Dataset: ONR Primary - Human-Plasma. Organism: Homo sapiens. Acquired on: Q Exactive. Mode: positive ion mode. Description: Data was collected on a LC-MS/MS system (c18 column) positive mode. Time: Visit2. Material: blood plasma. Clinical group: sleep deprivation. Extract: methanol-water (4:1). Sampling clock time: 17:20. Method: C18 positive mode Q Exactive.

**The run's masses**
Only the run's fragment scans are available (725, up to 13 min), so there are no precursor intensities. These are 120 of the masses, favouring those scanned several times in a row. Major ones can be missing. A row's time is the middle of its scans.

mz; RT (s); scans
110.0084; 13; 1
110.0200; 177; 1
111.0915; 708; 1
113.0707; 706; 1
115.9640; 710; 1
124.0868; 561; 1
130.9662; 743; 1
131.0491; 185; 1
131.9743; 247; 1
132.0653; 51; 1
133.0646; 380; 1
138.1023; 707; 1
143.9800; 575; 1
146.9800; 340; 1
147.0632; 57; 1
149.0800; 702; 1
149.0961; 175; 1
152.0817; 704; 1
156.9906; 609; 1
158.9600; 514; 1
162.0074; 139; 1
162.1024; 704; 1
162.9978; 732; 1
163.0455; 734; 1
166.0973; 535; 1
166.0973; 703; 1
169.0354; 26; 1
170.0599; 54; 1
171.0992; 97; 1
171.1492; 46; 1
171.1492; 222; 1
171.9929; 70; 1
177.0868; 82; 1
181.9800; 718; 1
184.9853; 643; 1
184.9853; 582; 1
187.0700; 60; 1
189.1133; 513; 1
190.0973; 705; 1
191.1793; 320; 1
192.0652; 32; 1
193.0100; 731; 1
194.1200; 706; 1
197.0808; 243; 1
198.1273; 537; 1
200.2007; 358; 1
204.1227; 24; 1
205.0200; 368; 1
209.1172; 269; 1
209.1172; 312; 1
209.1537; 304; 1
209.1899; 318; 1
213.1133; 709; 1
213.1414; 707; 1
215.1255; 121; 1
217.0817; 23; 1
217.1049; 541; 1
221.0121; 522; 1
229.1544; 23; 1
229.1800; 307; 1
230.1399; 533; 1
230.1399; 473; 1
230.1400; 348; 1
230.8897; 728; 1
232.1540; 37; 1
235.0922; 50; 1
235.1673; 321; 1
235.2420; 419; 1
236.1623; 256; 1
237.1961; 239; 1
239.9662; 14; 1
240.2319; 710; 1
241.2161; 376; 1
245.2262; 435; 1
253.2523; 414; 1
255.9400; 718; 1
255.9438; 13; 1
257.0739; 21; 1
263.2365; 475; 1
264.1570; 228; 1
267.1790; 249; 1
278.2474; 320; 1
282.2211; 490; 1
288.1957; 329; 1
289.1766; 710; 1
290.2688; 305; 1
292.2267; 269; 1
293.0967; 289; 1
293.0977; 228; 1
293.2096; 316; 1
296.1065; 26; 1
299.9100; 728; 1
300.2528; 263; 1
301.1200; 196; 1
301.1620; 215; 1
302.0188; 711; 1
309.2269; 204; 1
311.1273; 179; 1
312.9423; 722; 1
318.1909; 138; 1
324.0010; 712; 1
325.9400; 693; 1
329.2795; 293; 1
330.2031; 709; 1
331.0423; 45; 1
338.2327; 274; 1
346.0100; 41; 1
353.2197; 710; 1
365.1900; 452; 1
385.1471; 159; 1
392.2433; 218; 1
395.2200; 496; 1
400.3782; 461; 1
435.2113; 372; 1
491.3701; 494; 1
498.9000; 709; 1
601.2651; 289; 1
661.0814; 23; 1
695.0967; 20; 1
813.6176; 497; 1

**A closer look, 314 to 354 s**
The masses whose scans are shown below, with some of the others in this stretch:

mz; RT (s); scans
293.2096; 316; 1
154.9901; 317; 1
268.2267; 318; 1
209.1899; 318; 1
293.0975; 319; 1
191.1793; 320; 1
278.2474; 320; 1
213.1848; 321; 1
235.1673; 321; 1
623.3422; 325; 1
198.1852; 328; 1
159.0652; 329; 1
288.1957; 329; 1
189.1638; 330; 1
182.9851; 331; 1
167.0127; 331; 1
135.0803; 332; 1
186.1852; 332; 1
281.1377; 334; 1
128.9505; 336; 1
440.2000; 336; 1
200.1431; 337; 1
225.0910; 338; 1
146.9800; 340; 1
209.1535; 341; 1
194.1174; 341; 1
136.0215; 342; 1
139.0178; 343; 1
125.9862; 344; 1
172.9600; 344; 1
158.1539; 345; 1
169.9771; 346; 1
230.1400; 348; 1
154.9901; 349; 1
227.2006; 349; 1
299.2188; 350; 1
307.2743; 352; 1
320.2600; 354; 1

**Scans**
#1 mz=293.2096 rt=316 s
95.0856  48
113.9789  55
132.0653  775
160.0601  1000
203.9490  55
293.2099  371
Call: No formula scored well. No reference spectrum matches.

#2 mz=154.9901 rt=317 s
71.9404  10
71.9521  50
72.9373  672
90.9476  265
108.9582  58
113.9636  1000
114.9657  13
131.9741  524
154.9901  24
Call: Reads as inorganic or metal-containing ion.

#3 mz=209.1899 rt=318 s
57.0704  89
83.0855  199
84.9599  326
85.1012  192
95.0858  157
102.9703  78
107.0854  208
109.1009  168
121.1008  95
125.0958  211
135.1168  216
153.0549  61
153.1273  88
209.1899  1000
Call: Composition C14H25O+; not identified further.
Peak assignments: m/z 57.0704 C4H9+ (loss of C10H16O); m/z 83.0855 C6H11+ (loss of C8H14O); m/z 85.1012 C6H13+ (loss of C8H12O); m/z 95.0858 C7H11+ (loss of C7H14O); m/z 107.0854 C8H11+ (loss of C6H14O); m/z 109.1009 C8H13+ (loss of C6H12O); m/z 121.1008 C9H13+ (loss of C5H12O); m/z 125.0958 C8H13O+ (loss of C6H12); m/z 135.1168 C10H15+ (loss of C4H10O); m/z 153.1273 C10H17O+ (loss of C4H8); m/z 209.1899 C14H25O+ (precursor)

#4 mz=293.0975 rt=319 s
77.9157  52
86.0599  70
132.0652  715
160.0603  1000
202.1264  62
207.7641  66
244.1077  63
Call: [M+H]+ of C10H16N2O8, probably EDTA, O=C(O)CN(CCN(CC(=O)O)CC(=O)O)CC(=O)O. Likely class: Carboxylic acids and derivatives.
Peak assignments: m/z 86.0599 C4H8NO+; m/z 132.0652 C5H10NO3+ (loss of C5H7NO5); m/z 160.0603 C6H10NO4+ (piece *CCN(CC(=O)O)CC(=O)O)
Ranked candidates for C10H16N2O8 [M+H]+: EDTA, O=C(O)CN(CCN(CC(=O)O)CC(=O)O)CC(=O)O, p=90%; something else, p=10%

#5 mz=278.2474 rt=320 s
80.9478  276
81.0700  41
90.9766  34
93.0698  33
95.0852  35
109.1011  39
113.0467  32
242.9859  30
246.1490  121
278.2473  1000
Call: Ion formula probably C18H32NO+. This scan alone may not settle the call.

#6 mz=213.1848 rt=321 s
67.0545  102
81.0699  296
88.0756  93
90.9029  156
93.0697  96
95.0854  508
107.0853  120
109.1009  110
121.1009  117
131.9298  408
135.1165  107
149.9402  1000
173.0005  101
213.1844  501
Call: Ion C13H25O2+, likely [M+H]+ of C13H24O2; structure open. Much of the strong signal is not assigned to this ion.

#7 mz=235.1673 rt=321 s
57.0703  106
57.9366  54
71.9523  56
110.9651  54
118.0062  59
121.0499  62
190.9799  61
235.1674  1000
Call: Elutes with scan 6, and together they fit one molecule, C13H24O2, as [M+H]+ there and [M+Na]+ here. So this ion is probably C13H24NaO2+.

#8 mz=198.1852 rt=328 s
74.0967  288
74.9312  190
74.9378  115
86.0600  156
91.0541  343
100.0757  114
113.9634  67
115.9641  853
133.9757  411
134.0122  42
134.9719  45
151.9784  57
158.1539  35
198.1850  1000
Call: Ion formula probably C12H24NO+. This scan alone may not settle the call.

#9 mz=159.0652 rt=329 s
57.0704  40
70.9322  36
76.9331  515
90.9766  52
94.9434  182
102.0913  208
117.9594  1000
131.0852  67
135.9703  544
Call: Reads as inorganic or metal-containing ion.

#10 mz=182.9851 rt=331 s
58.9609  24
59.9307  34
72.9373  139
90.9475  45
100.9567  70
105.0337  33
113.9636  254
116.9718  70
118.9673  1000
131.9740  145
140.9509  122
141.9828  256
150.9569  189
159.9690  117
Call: Reads as inorganic or metal-containing ion.

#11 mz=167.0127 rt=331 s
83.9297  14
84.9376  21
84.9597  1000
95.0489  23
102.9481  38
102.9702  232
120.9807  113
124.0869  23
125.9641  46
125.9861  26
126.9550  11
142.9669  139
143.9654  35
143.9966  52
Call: Reads as inorganic or metal-containing ion.

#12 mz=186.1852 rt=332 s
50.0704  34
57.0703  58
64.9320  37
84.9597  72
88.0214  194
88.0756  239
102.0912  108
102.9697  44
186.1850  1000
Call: Tentatively undecanamide, CCCCCCCCCCC(N)=O or a related isomer (C11H23NO, [M+H]+).
Peak assignments: m/z 57.0703 C4H9+ (loss of C7H15NO); m/z 88.0756 C4H10NO+ (loss of C7H14); m/z 102.0912 C5H12NO+ (loss of C6H12); m/z 186.1850 C11H24NO+ (precursor)

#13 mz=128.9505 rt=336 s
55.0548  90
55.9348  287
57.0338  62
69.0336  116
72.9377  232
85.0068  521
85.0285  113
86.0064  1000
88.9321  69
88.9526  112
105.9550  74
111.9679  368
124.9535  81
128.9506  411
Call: Probably not a sample metabolite as such: iron adduct ion, FeC2H3NO2+. This scan alone may not settle the call.

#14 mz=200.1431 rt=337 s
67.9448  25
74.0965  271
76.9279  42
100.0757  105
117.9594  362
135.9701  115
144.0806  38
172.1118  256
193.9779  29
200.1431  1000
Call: Composition C14H18N+; not identified further. This scan alone may not settle the call.

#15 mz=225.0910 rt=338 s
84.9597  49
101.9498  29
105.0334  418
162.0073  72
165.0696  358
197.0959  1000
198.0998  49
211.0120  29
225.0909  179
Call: Tentatively methyl 2-hydroxy-2,2-diphenylacetate, COC(=O)C(O)(c1ccccc1)c1ccccc1 (C15H14O3, [M+H-H2O]+).
Peak assignments: m/z 105.0334 C7H5O+ (loss of C8H8O); m/z 165.0696 C13H9+ (loss of C2H4O2); m/z 197.0959 C14H13O+ (loss of CO); m/z 225.0909 C15H13O2+ (precursor)
Ranked candidates for C15H14O3 [M+H-H2O]+: methyl 2-hydroxy-2,2-diphenylacetate, COC(=O)C(O)(c1ccccc1)c1ccccc1, p=68%; something else, p=32%

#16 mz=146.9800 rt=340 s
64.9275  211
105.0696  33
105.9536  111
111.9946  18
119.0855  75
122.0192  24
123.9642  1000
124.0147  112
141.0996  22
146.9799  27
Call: Reads as inorganic or metal-containing ion.

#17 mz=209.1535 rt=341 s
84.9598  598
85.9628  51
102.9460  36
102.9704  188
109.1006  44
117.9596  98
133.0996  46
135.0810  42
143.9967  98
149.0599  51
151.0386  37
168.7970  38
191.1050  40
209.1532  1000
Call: Ion formula probably C13H21O2+. This scan alone may not settle the call.

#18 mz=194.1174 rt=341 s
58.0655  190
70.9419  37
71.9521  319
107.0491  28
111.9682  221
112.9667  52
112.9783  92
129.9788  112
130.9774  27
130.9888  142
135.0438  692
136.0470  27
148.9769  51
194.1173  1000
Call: Ion C11H16NO2+, likely [M]+ of C11H16NO2; structure open.

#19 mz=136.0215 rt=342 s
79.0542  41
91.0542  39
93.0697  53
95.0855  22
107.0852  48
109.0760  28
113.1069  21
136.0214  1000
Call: Reads as inorganic or metal-containing ion. This scan alone may not settle the call.

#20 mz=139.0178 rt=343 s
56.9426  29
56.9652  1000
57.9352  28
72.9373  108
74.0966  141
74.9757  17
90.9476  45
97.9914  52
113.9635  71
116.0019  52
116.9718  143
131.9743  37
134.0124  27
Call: Reads as inorganic or metal-containing ion.

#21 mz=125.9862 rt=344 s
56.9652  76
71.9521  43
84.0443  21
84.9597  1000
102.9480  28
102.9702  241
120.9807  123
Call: Probably not a sample metabolite as such: calcium adduct ion, CaC3H4NO2+.

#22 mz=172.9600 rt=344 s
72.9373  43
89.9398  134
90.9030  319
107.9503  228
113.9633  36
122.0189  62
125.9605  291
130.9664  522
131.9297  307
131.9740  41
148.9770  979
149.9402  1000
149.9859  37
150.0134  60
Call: Reads as inorganic or metal-containing ion.

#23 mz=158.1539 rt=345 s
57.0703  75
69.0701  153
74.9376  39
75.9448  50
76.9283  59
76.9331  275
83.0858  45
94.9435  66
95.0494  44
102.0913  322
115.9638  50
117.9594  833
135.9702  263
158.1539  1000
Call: Ion C9H20NO+, likely [M+H]+ of C9H19NO; structure open.

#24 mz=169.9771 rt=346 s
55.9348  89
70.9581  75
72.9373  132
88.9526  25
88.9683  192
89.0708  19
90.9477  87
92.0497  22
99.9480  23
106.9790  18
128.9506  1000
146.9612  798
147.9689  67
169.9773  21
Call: Reads as inorganic or metal-containing ion.

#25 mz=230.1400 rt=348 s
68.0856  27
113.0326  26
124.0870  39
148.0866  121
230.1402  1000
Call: Ion C12H16N5+, likely [M+H]+ of C12H15N5; structure open.
Peak assignments: m/z 124.0870 C6H10N3+ (loss of C6H6N2); m/z 148.0866 C8H10N3+ (loss of C4H6N2); m/z 230.1402 C12H16N5+ (precursor)

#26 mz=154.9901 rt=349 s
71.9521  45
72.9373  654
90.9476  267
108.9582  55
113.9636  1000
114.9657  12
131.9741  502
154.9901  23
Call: Reads as inorganic or metal-containing ion.

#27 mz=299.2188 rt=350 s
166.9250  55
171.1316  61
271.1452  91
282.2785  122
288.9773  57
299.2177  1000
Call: Composition C15H32NaO4+; not identified further. This ion alone may not settle the call.

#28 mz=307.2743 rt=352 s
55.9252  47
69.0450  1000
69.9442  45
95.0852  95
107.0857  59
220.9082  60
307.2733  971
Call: Ion C19H35N2O+, likely [M+H]+ of C19H34N2O; structure open.
Peak assignments: m/z 69.0450 C3H5N2+; m/z 95.0852 C7H11+; m/z 107.0857 C8H11+; m/z 307.2733 C19H35N2O+ (precursor)
Ranked candidates for C19H34N2O [M+H]+: 16-imidazol-1-ylhexadecanal, O=CCCCCCCCCCCCCCCCn1ccnc1, p=22%; 1-[4-(2-methylcyclohexyl)-4-pentoxybutyl]imidazole, CCCCCOC(CCCn1ccnc1)C1CCCCC1C, p=5%; 1-[3-hexoxy-3-(2-methylcyclohexyl)propyl]imidazole, CCCCCCOC(CCn1ccnc1)C1CCCCC1C, p=4%; something else, p=69%

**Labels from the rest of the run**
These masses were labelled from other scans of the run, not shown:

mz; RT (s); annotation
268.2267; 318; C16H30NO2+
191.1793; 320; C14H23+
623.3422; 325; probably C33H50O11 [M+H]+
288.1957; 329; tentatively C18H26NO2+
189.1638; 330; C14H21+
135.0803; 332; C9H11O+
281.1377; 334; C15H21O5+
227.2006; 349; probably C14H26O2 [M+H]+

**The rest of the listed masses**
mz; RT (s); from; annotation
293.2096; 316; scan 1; unassigned
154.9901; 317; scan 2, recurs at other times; probably an inorganic or metal-containing ion (perhaps background, or a peak's tail)
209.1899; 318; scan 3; C14H25O+
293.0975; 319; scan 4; likely EDTA, C10H16N2O8 [M+H]+, usually a lab contaminant
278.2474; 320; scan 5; tentatively C18H32NO+
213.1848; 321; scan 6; probably C13H24O2 [M+H]+ (the spectrum may be mixed)
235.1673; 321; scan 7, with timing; probably [M+Na]+ of the molecule that gives 213.1848 (C13H24O2)
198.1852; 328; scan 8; tentatively C12H24NO+
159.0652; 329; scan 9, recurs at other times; probably an inorganic or metal-containing ion (perhaps background, or a peak's tail)
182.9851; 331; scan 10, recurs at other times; probably an inorganic or metal-containing ion (perhaps background, or a peak's tail)
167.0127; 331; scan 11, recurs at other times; probably an inorganic or metal-containing ion (perhaps background, or a peak's tail)
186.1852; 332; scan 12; tentatively undecanamide or an isomer, C11H23NO [M+H]+
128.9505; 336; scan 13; probably an iron adduct ion
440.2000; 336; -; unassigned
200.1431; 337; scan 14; probably C14H18N+
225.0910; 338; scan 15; tentatively methyl 2-hydroxy-2,2-diphenylacetate, C15H14O3 [M+H-H2O]+
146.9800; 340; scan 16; probably an inorganic or metal-containing ion
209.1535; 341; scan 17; tentatively C13H21O2+
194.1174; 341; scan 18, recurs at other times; probably C11H16NO2 [M]+ (perhaps background, or a peak's tail)
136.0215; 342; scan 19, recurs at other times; probably an inorganic or metal-containing ion (perhaps background, or a peak's tail)
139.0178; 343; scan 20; probably an inorganic or metal-containing ion
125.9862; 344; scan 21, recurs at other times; probably a calcium adduct ion (perhaps background, or a peak's tail)
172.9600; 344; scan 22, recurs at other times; probably an inorganic or metal-containing ion (perhaps background, or a peak's tail)
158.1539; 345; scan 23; probably C9H19NO [M+H]+
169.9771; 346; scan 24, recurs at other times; probably an inorganic or metal-containing ion (perhaps background, or a peak's tail)
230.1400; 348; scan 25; probably C12H15N5 [M+H]+
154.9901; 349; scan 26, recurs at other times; probably an inorganic or metal-containing ion (perhaps background, or a peak's tail)
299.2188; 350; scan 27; probably C15H32NaO4+
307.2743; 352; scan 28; probably C19H34N2O [M+H]+
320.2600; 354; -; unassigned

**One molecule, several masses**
- At 321 s, 2 masses probably come from one molecule, C13H24O2: 213.1848 [M+H]+ and 235.1673 [M+Na]+.